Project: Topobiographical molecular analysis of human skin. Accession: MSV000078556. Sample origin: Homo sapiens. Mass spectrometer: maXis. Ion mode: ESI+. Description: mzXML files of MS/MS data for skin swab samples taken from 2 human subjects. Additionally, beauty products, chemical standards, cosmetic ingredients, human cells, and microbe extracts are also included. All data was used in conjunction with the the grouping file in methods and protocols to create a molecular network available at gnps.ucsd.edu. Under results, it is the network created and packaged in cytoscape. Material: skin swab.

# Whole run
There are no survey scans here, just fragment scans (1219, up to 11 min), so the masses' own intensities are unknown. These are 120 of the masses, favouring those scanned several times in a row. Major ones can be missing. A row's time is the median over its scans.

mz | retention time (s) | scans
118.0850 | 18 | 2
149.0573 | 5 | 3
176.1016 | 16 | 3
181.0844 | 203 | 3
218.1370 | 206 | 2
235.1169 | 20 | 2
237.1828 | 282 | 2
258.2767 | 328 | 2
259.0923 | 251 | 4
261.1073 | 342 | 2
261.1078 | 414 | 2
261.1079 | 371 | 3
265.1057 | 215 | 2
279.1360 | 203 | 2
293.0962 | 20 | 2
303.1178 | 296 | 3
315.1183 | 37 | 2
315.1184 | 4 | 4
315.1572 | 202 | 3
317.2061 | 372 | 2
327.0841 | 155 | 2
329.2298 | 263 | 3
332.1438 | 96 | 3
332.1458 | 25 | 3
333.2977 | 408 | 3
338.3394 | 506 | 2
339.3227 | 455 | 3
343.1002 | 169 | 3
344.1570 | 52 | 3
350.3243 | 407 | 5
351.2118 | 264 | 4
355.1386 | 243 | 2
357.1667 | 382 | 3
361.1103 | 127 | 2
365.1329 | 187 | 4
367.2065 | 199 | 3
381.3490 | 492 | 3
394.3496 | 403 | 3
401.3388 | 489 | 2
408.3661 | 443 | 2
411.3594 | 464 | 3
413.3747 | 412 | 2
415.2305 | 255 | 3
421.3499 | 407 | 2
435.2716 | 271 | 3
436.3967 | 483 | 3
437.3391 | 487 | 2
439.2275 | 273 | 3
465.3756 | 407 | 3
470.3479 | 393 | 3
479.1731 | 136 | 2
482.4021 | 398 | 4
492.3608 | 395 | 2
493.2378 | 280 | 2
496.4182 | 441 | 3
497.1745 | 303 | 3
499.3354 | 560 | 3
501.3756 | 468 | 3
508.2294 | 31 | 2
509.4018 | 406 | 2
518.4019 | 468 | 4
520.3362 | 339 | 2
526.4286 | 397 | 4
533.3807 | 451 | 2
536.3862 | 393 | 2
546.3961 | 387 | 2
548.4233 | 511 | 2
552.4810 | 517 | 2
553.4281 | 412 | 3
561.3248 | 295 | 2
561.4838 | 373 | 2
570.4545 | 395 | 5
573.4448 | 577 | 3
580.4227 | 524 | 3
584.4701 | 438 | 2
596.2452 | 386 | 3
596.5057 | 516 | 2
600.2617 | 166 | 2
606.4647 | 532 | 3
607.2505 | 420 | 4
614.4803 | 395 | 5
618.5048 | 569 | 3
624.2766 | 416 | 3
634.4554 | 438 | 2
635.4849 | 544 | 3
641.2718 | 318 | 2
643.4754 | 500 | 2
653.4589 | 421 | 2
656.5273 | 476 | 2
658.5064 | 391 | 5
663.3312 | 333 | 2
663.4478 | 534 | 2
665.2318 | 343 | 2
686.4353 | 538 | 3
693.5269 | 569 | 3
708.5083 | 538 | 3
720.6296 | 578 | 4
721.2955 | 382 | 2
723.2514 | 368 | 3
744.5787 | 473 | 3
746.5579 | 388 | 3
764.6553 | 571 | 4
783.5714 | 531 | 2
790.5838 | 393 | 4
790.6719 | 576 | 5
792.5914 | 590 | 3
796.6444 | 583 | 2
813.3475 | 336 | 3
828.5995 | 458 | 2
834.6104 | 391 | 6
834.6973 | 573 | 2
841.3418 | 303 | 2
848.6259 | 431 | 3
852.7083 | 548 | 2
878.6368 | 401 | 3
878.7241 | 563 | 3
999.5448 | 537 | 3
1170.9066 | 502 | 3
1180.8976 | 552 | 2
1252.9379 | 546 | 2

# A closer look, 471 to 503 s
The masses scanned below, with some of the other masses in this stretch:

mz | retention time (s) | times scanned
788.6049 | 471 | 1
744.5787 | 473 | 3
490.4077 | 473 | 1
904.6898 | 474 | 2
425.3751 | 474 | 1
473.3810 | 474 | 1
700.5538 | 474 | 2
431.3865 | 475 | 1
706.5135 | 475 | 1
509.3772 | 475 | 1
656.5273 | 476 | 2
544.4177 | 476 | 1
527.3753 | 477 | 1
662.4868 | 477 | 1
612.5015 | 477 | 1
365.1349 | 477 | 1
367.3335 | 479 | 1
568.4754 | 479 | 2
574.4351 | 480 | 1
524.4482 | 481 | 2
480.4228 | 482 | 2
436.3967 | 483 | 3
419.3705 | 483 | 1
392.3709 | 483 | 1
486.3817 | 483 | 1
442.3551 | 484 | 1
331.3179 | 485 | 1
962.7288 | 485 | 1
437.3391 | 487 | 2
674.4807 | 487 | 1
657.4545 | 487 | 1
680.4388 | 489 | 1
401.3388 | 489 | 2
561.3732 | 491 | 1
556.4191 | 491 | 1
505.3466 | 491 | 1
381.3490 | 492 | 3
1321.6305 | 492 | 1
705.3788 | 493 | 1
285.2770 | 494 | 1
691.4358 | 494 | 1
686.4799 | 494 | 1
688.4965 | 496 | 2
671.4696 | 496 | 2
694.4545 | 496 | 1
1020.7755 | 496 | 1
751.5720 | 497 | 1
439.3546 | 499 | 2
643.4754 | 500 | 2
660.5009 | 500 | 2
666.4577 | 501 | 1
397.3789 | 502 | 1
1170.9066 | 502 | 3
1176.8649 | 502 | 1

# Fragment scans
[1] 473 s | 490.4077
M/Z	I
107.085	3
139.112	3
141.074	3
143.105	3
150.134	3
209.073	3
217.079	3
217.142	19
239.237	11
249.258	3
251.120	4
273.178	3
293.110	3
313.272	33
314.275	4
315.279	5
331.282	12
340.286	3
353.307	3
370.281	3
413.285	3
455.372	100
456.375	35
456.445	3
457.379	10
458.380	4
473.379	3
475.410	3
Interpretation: Best ion formula, uncertain: C27H56NO6+.
Peaks: 217.142: C11H21O4+; 239.237: C16H31O+; 313.272: C19H37O3+; 331.282: C19H39O4+; 455.372: C27H51O5+ (loss of H2O + NH3)

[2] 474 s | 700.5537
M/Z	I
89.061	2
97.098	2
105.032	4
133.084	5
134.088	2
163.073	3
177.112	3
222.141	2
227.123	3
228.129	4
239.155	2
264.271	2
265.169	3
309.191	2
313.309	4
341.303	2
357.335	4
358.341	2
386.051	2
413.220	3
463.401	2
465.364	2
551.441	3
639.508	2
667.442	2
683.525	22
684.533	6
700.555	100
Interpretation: Ion C36H78NO11+, likely [M+NH4]+ of C36H74O11; structure open. This scan alone may not settle the call.
Peaks: 105.032: C7H5O+; 133.084: C6H13O3+; 163.073: C10H11O2+; 177.112: C8H17O4+; 309.191: C14H29O7+; 313.309: C20H41O2+; 341.303: C21H41O3+; 357.335: C22H45O3+; 463.401: C26H55O6+; 683.525: C36H75O11+ (loss of NH3); 700.555: C36H78NO11+ precursor
Chance of each structure for C36H74O11 [M+NH4]+: CCCCCCCCCCCCCCCCOCCOCCOCCOCCOCCOCCOCCOCCOCCOCCO (35%); none of these (65%)

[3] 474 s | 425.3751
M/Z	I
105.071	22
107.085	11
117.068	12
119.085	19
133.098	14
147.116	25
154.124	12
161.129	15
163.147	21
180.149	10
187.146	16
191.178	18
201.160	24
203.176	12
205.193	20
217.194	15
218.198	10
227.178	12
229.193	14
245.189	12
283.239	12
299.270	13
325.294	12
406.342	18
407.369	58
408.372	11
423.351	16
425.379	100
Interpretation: Best ion formula, uncertain: C30H49O+.
Peaks: 105.071: C8H9+; 107.085: C8H11+; 117.068: C9H9+; 119.085: C9H11+; 147.116: C11H15+; 163.147: C12H19+; 187.146: C14H19+; 191.178: C14H23+; 201.160: C15H21+; 203.176: C15H23+; 205.193: C15H25+; 217.194: C16H25+; 227.178: C17H23+; 229.193: C17H25+; 245.189: C17H25O+; 283.239: C21H31+; 299.270: C22H35+; 407.369: C30H47+ (loss of H2O); 425.379: C30H49O+ precursor

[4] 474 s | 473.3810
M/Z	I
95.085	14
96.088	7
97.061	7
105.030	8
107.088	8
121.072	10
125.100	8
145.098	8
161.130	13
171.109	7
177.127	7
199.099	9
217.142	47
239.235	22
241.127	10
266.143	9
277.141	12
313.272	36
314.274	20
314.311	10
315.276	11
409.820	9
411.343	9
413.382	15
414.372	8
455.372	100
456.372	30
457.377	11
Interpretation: Best ion formula, uncertain: C27H53O6+.
Peaks: 95.085: C7H11+; 161.130: C12H17+; 177.127: C12H17O+; 217.142: C11H21O4+; 239.235: C16H31O+; 313.272: C19H37O3+; 411.343: C25H47O4+ (loss of C2H6O2); 455.372: C27H51O5+ (loss of H2O)

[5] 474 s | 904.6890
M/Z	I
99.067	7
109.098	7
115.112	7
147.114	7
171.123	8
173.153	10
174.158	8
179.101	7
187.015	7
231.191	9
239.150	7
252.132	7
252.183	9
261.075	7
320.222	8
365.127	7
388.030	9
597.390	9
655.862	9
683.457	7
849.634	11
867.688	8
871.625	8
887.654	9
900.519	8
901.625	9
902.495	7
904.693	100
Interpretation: Best ion formula, uncertain: C46H98NO15+. This ion alone may not settle the call.

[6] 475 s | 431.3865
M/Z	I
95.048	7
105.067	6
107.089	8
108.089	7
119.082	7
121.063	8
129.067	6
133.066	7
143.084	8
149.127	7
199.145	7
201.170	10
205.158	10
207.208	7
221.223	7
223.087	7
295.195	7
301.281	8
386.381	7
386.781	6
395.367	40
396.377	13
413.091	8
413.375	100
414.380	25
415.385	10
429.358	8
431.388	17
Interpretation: Best ion formula, uncertain: C29H51O2+.
Peaks: 95.048: C6H7O+; 105.067: C8H9+; 121.063: C8H9O+; 133.066: C9H9O+; 143.084: C11H11+; 199.145: C15H19+; 205.158: C14H21O+; 207.208: C15H27+; 221.223: C16H29+; 395.367: C29H47+ (loss of 2 H2O); 413.375: C29H49O+ (loss of H2O); 431.388: C29H51O2+ precursor

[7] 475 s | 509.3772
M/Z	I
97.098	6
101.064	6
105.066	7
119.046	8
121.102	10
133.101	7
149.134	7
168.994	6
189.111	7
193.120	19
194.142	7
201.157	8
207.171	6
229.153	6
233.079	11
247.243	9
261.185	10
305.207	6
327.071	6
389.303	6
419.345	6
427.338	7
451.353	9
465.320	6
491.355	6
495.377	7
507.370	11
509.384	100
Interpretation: Best ion formula, uncertain: C30H53O6+. This scan alone may not settle the call.

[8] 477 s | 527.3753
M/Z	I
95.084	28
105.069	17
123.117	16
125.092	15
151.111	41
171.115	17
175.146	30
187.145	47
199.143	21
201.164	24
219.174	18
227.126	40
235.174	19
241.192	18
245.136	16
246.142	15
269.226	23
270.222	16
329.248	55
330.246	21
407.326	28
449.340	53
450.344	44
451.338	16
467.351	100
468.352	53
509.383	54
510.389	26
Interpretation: Best ion formula, uncertain: C33H51O5+.
Peaks: 95.084: C7H11+; 105.069: C8H9+; 123.117: C9H15+; 151.111: C10H15O+; 171.115: C13H15+; 175.146: C13H19+; 187.145: C14H19+; 201.164: C15H21+; 219.174: C15H23O+; 227.126: C12H19O4+; 241.192: C18H25+; 245.136: C12H21O5+; 269.226: C20H29+; 329.248: C22H33O2+; 407.326: C29H43O+; 449.340: C31H45O2+ (loss of C2H6O3); 451.338: C27H47O5+ (loss of C6H4); 467.351: C31H47O3+ (loss of C2H4O2)
Chance of each structure for C33H50O5 [M+H]+: COC(=O)C12CCC3(C)C(=CCC4C5(C)CCC(=O)C(C)(C)C5CCC43C)C1CC(C)(C)C(OC(C)=O)C2 (20%); none of these (80%)

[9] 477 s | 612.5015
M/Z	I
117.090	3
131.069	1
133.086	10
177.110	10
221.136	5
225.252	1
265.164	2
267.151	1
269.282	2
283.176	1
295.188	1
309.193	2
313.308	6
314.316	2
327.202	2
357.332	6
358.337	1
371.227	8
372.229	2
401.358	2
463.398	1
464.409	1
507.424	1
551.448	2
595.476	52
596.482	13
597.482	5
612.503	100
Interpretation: Tentatively CCCCCCCCCCCCCCCCOCCOCCOCCOCCOCCOCCOCCOCCO or a related isomer (C32H66O9, [M+NH4]+).
Peaks: 117.090: C6H13O2+; 313.308: C20H41O2+; 371.227: C16H35O9+; 595.476: C32H67O9+ (loss of NH3); 612.503: C32H70NO9+ precursor

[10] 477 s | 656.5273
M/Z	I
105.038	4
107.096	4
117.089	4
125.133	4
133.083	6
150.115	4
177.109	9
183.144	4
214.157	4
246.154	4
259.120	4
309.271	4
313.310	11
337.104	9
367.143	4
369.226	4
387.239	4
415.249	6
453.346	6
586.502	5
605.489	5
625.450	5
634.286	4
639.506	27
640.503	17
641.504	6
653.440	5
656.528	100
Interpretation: Best ion formula, uncertain: C34H74NO10+. This scan alone may not settle the call.

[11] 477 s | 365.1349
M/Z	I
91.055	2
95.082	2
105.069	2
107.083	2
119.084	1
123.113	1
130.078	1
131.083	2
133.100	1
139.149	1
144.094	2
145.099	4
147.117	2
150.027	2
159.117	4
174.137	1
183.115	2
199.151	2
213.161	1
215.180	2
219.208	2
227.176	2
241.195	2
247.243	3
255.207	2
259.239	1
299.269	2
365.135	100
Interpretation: Composition C20H22NaO5+; not identified further. This ion alone may not settle the call.

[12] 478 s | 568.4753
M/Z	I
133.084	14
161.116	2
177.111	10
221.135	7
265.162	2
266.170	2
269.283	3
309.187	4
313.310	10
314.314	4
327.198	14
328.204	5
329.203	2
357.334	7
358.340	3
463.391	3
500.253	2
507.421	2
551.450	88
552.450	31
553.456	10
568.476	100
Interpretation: Best ion formula, uncertain: C30H66NO8+. This scan alone may not settle the call.
Peaks: 221.135: C10H21O5+; 309.187: C14H29O7+; 327.198: C14H31O8+; 551.450: C30H63O8+ (loss of NH3); 552.450: C29H62NO8+ (loss of CH4); 568.476: C30H66NO8+ precursor

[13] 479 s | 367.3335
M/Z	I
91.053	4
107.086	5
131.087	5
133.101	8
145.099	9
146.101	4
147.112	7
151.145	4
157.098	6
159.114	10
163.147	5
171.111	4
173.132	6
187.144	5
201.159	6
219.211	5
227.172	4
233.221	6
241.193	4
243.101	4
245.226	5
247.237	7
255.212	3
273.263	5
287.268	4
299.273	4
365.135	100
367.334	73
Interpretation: Best ion formula, uncertain: C27H43+. This scan alone may not settle the call.

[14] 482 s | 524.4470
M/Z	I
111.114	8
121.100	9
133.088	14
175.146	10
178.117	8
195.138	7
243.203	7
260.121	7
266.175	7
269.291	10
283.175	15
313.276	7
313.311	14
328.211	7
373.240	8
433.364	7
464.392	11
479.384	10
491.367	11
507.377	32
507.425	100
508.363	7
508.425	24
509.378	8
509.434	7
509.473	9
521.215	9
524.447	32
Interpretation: Ion C28H62NO7+, likely [M+NH4]+ of C28H58O7; structure open. Class: Organooxygen compounds. This scan alone may not settle the call.
Peaks: 121.100: C9H13+; 175.146: C13H19+; 195.138: C12H19O2+; 283.175: C12H27O7+; 464.392: C25H54NO6+ (loss of C3H8O); 507.425: C28H59O7+ (loss of NH3); 524.447: C28H62NO7+ precursor
Chance of each structure for C28H58O7 [M+NH4]+: CCCCCCCCCCCCCCCCOCCOCCOCCOCCOCCOCCO (47%); none of these (53%)

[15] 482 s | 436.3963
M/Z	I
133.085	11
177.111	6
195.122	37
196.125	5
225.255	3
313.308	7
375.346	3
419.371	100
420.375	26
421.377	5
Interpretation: Tentatively 2-[2-[2-(2-hexadecoxyethoxy)ethoxy]ethoxy]ethanol, CCCCCCCCCCCCCCCCOCCOCCOCCOCCO or a related isomer (C24H50O5, [M+NH4]+). Class: Organooxygen compounds.
Peaks: 195.122: C8H19O5+; 419.371: C24H51O5+ (loss of NH3)

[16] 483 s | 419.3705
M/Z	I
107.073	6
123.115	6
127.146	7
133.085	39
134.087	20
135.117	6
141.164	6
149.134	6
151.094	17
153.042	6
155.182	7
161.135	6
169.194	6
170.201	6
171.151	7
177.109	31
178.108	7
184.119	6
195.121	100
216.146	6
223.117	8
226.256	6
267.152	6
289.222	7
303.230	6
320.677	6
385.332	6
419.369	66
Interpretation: Appears at about the same time as scan 15, and together they fit one molecule, C24H50O5, as [M+NH4]+ there and [M+H]+ here. The ion is then C24H51O5+.
Peaks: 123.115: C9H15+; 127.146: C9H19+; 135.117: C10H15+; 141.164: C10H21+; 151.094: C6H15O4+; 169.194: C12H25+; 195.121: C8H19O5+; 385.332: C23H45O4+; 419.369: C24H51O5+ precursor
Chance of each structure for C24H50O5 [M+H]+: 2-[2-[2-(2-hexadecoxyethoxy)ethoxy]ethoxy]ethanol, CCCCCCCCCCCCCCCCOCCOCCOCCOCCO (38%); 2-[2-[2-(2-hexadecan-6-yloxyethoxy)ethoxy]ethoxy]ethanol, CCCCCCCCCCC(CCCCC)OCCOCCOCCOCCO (6%); 2-[2-[2-(2-hexadecan-5-yloxyethoxy)ethoxy]ethoxy]ethanol, CCCCCCCCCCCC(CCCC)OCCOCCOCCOCCO (4%); CCCCCCC(CCC(CC)CCCC)OCCOCCOCCOCCO (4%); 1-[2-[2-[2-(2-hexoxyethoxy)ethoxy]ethoxy]ethoxy]decane, CCCCCCCCCCOCCOCCOCCOCCOCCCCCC (4%); none of these (44%)

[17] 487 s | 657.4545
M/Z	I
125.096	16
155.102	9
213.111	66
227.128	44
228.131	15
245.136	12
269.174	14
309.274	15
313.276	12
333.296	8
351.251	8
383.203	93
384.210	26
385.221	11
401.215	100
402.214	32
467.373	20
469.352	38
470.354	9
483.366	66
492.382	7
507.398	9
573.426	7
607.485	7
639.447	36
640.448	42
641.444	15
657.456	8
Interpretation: Best ion formula, uncertain: C36H65O10+.
Peaks: 125.096: C8H13O+; 213.111: C11H17O4+; 227.128: C12H19O4+; 245.136: C12H21O5+; 269.174: C15H25O4+; 309.274: C20H37O2+; 333.296: C19H41O4+; 351.251: C21H35O4+; 383.203: C20H31O7+; 385.221: C20H33O7+; 401.215: C20H33O8+; 467.373: C28H51O5+; 469.352: C27H49O6+; 483.366: C28H51O6+; 507.398: C31H55O5+; 639.447: C36H63O9+ (loss of H2O); 657.456: C36H65O10+ precursor

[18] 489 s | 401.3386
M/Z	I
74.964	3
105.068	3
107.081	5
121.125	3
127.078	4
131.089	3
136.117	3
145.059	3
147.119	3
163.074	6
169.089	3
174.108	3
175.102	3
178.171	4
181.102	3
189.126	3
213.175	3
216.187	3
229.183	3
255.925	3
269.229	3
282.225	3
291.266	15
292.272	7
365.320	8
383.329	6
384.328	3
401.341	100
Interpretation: Best ion formula, uncertain: C27H45O2+.

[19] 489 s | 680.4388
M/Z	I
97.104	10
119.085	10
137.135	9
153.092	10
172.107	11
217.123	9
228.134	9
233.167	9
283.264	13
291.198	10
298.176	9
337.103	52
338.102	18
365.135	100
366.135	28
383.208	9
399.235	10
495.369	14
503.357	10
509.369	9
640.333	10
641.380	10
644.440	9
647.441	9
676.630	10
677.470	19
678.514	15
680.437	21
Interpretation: Best ion formula, uncertain: C37H62NO10+. This scan alone may not settle the call.
Peaks: 119.085: C9H11+; 153.092: C9H13O2+; 217.123: C14H17O2+; 283.264: C18H35O2+; 338.102: C19H16NO5+; 365.135: C22H21O5+; 383.208: C20H31O7+; 399.235: C21H35O7+; 495.369: C29H51O6+; 503.357: C27H51O8+; 509.369: C26H53O9+; 680.437: C37H62NO10+ precursor

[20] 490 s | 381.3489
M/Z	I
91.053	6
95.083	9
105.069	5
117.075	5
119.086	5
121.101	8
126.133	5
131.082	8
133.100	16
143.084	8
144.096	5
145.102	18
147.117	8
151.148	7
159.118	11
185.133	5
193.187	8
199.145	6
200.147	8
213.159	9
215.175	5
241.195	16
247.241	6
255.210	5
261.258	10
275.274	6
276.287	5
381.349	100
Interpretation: Best ion formula, uncertain: C28H45+. This scan alone may not settle the call.
Peaks: 91.053: C7H7+; 105.069: C8H9+; 119.086: C9H11+; 121.101: C9H13+; 133.100: C10H13+; 143.084: C11H11+; 145.102: C11H13+; 147.117: C11H15+; 151.148: C11H19+; 159.118: C12H15+; 185.133: C14H17+; 199.145: C15H19+; 241.195: C18H25+; 247.241: C18H31+; 255.210: C19H27+; 261.258: C19H33+; 275.274: C20H35+; 381.349: C28H45+ precursor
Chance of each structure for C28H44 [M+H]+: C=C(CCC(C)C1CCC2C3CC=C4C=CCCC4(C)C3CCC12C)C(C)C (10%); CC(C)C(C)CCC(C)C1CCC2C3C=CC4=CC=CCC4(C)C3CCC12C (4%); CC(C)CCCC(C)C1CCC2C3=CC=C4C=CCCC4(C)C3(C)CCC21C (3%); none of these (83%)

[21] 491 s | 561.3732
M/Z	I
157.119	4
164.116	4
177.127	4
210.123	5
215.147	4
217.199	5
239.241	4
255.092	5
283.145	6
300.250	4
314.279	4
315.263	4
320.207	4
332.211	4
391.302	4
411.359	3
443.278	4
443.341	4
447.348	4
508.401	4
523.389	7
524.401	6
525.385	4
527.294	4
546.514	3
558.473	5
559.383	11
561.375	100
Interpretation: Best ion formula, uncertain: C31H54NaO7+. This ion alone may not settle the call.

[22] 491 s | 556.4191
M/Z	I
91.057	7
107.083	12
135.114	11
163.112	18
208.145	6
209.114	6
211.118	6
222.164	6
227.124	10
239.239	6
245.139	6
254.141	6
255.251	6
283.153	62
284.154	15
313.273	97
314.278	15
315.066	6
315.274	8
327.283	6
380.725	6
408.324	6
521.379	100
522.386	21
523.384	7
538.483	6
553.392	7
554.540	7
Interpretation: Best ion formula, uncertain: C31H58NO7+.
Peaks: 163.112: C11H15O+; 209.114: C12H17O3+; 227.124: C12H19O4+; 283.153: C15H23O5+; 313.273: C19H37O3+; 408.324: C28H42NO+; 521.379: C31H53O6+ (loss of H2O + NH3)

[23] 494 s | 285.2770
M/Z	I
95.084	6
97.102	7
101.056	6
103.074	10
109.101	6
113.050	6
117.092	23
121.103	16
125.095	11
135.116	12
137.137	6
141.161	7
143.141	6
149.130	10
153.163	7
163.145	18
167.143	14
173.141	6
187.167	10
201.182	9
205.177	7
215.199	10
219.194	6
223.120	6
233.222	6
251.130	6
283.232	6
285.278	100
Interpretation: Tentatively Methyl heptadecanoate, CCCCCCCCCCCCCCCCC(=O)OC or a related isomer (C18H36O2, [M+H]+).

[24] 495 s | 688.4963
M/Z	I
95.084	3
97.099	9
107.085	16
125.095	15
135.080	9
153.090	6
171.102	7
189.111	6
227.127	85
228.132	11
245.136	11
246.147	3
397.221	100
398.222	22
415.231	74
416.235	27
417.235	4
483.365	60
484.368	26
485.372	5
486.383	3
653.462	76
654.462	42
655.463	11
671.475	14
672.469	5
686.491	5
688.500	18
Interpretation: Composition C37H70NO10+; not identified further. Class: Glycerolipids.
Peaks: 97.099: C7H13+; 107.085: C8H11+; 125.095: C8H13O+; 135.080: C9H11O+; 153.090: C9H13O2+; 171.102: C9H15O3+; 189.111: C9H17O4+; 227.127: C12H19O4+; 245.136: C12H21O5+; 415.231: C21H35O8+; 483.365: C28H51O6+; 653.462: C37H65O9+ (loss of H2O + NH3); 654.462: C36H64NO9+; 671.475: C37H67O10+ (loss of NH3); 672.469: C36H66NO10+ (loss of CH4); 688.500: C37H70NO10+ precursor

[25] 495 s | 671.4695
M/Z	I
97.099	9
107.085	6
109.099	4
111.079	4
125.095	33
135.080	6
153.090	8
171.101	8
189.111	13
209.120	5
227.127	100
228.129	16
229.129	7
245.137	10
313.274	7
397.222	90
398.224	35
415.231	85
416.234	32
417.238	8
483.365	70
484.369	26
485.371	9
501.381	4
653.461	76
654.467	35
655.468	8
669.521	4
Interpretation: Best ion formula, uncertain: C37H67O10+.
Peaks: 97.099: C7H13+; 107.085: C8H11+; 111.079: C7H11O+; 125.095: C8H13O+; 135.080: C9H11O+; 153.090: C9H13O2+; 171.101: C9H15O3+; 189.111: C9H17O4+; 227.127: C12H19O4+; 245.137: C12H21O5+; 313.274: C19H37O3+; 397.222: C21H33O7+; 415.231: C21H35O8+; 483.365: C28H51O6+; 653.461: C37H65O9+ (loss of H2O)

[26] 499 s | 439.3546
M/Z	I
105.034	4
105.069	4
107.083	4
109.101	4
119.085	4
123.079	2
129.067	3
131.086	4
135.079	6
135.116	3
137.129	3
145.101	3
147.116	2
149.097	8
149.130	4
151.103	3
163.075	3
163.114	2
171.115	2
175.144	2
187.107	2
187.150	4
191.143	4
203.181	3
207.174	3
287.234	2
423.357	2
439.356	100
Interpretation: Best ion formula, uncertain: C30H47O2+.
Peaks: 105.034: C7H5O+; 105.069: C8H9+; 107.083: C8H11+; 109.101: C8H13+; 119.085: C9H11+; 123.079: C8H11O+; 131.086: C10H11+; 135.079: C9H11O+; 135.116: C10H15+; 145.101: C11H13+; 147.116: C11H15+; 149.130: C11H17+; 163.075: C10H11O2+; 171.115: C13H15+; 191.143: C13H19O+; 207.174: C14H23O+; 287.234: C20H31O+

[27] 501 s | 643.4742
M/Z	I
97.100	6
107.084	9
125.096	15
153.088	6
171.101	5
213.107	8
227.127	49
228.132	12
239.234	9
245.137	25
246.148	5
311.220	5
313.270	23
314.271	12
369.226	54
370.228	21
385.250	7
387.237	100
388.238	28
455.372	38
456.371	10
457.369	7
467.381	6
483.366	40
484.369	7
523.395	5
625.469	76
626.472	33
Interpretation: Best ion formula, uncertain: C36H67O9+.
Peaks: 97.100: C7H13+; 107.084: C8H11+; 125.096: C8H13O+; 171.101: C9H15O3+; 227.127: C12H19O4+; 239.234: C16H31O+; 245.137: C12H21O5+; 311.220: C18H31O4+; 313.270: C19H37O3+; 369.226: C20H33O6+; 387.237: C20H35O7+; 455.372: C27H51O5+; 483.366: C28H51O6+; 523.395: C31H55O6+; 625.469: C36H65O8+ (loss of H2O)

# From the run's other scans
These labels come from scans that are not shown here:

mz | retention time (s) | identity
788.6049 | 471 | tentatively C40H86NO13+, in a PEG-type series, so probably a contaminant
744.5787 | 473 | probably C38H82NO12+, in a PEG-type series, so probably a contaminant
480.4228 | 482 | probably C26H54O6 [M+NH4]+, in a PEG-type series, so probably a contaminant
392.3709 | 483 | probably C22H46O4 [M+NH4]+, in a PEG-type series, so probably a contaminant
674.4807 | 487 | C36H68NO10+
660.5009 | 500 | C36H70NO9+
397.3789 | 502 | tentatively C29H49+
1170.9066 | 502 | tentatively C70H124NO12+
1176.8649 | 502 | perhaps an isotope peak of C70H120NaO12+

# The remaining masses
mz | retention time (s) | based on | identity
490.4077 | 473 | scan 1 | tentatively C27H56NO6+
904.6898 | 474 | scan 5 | tentatively C46H98NO15+
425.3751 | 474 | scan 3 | tentatively C30H49O+
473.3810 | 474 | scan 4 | tentatively C27H53O6+
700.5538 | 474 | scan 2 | probably C36H74O11 [M+NH4]+, in a PEG-type series, so probably a contaminant
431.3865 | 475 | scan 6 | tentatively C29H51O2+
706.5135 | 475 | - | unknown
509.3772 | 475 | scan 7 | tentatively C30H53O6+
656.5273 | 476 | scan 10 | tentatively C34H74NO10+, in a PEG-type series, so probably a contaminant
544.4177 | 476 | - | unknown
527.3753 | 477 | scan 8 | tentatively C33H51O5+
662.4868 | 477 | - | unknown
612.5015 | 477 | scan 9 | tentatively CCCCCCCCCCCCCCCCOCCOCCOCCOCCOCCOCCOCCOCCO or an isomer, C32H66O9 [M+NH4]+, usually a lab contaminant
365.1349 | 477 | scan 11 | probably C20H22NaO5+
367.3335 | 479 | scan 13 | tentatively C27H43+
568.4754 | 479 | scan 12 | tentatively C30H66NO8+, in a PEG-type series, so probably a contaminant
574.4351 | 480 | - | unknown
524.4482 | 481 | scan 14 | probably C28H58O7 [M+NH4]+, in a PEG-type series, so probably a contaminant
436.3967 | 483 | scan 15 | tentatively 2-[2-[2-(2-hexadecoxyethoxy)ethoxy]ethoxy]ethanol or an isomer, C24H50O5 [M+NH4]+, usually a lab contaminant
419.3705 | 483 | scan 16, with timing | probably [M+H]+ of the molecule that gives 436.3967 (C24H50O5), usually a lab contaminant
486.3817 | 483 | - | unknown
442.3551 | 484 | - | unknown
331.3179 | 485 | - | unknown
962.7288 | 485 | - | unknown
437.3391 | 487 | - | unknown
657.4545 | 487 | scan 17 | tentatively C36H65O10+
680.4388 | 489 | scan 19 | tentatively C37H62NO10+
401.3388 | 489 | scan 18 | tentatively C27H45O2+
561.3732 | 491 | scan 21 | tentatively C31H54NaO7+
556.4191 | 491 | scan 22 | tentatively C31H58NO7+
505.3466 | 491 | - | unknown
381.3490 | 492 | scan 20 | tentatively C28H45+
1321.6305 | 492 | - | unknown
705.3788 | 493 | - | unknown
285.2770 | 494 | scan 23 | tentatively Methyl heptadecanoate or an isomer, C18H36O2 [M+H]+, often an added standard
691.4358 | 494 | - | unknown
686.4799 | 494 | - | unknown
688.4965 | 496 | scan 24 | C37H70NO10+
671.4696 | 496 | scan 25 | tentatively C37H67O10+
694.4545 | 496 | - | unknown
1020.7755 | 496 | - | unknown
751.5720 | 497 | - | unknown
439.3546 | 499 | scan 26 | tentatively C30H47O2+
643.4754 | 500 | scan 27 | tentatively C36H67O9+
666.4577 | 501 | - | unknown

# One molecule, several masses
- At 483 s, 2 masses probably come from one molecule, tentatively 2-[2-[2-(2-hexadecoxyethoxy)ethoxy]ethoxy]ethanol or an isomer (C24H50O5), usually a lab contaminant: 436.3967 [M+NH4]+ and 419.3705 [M+H]+.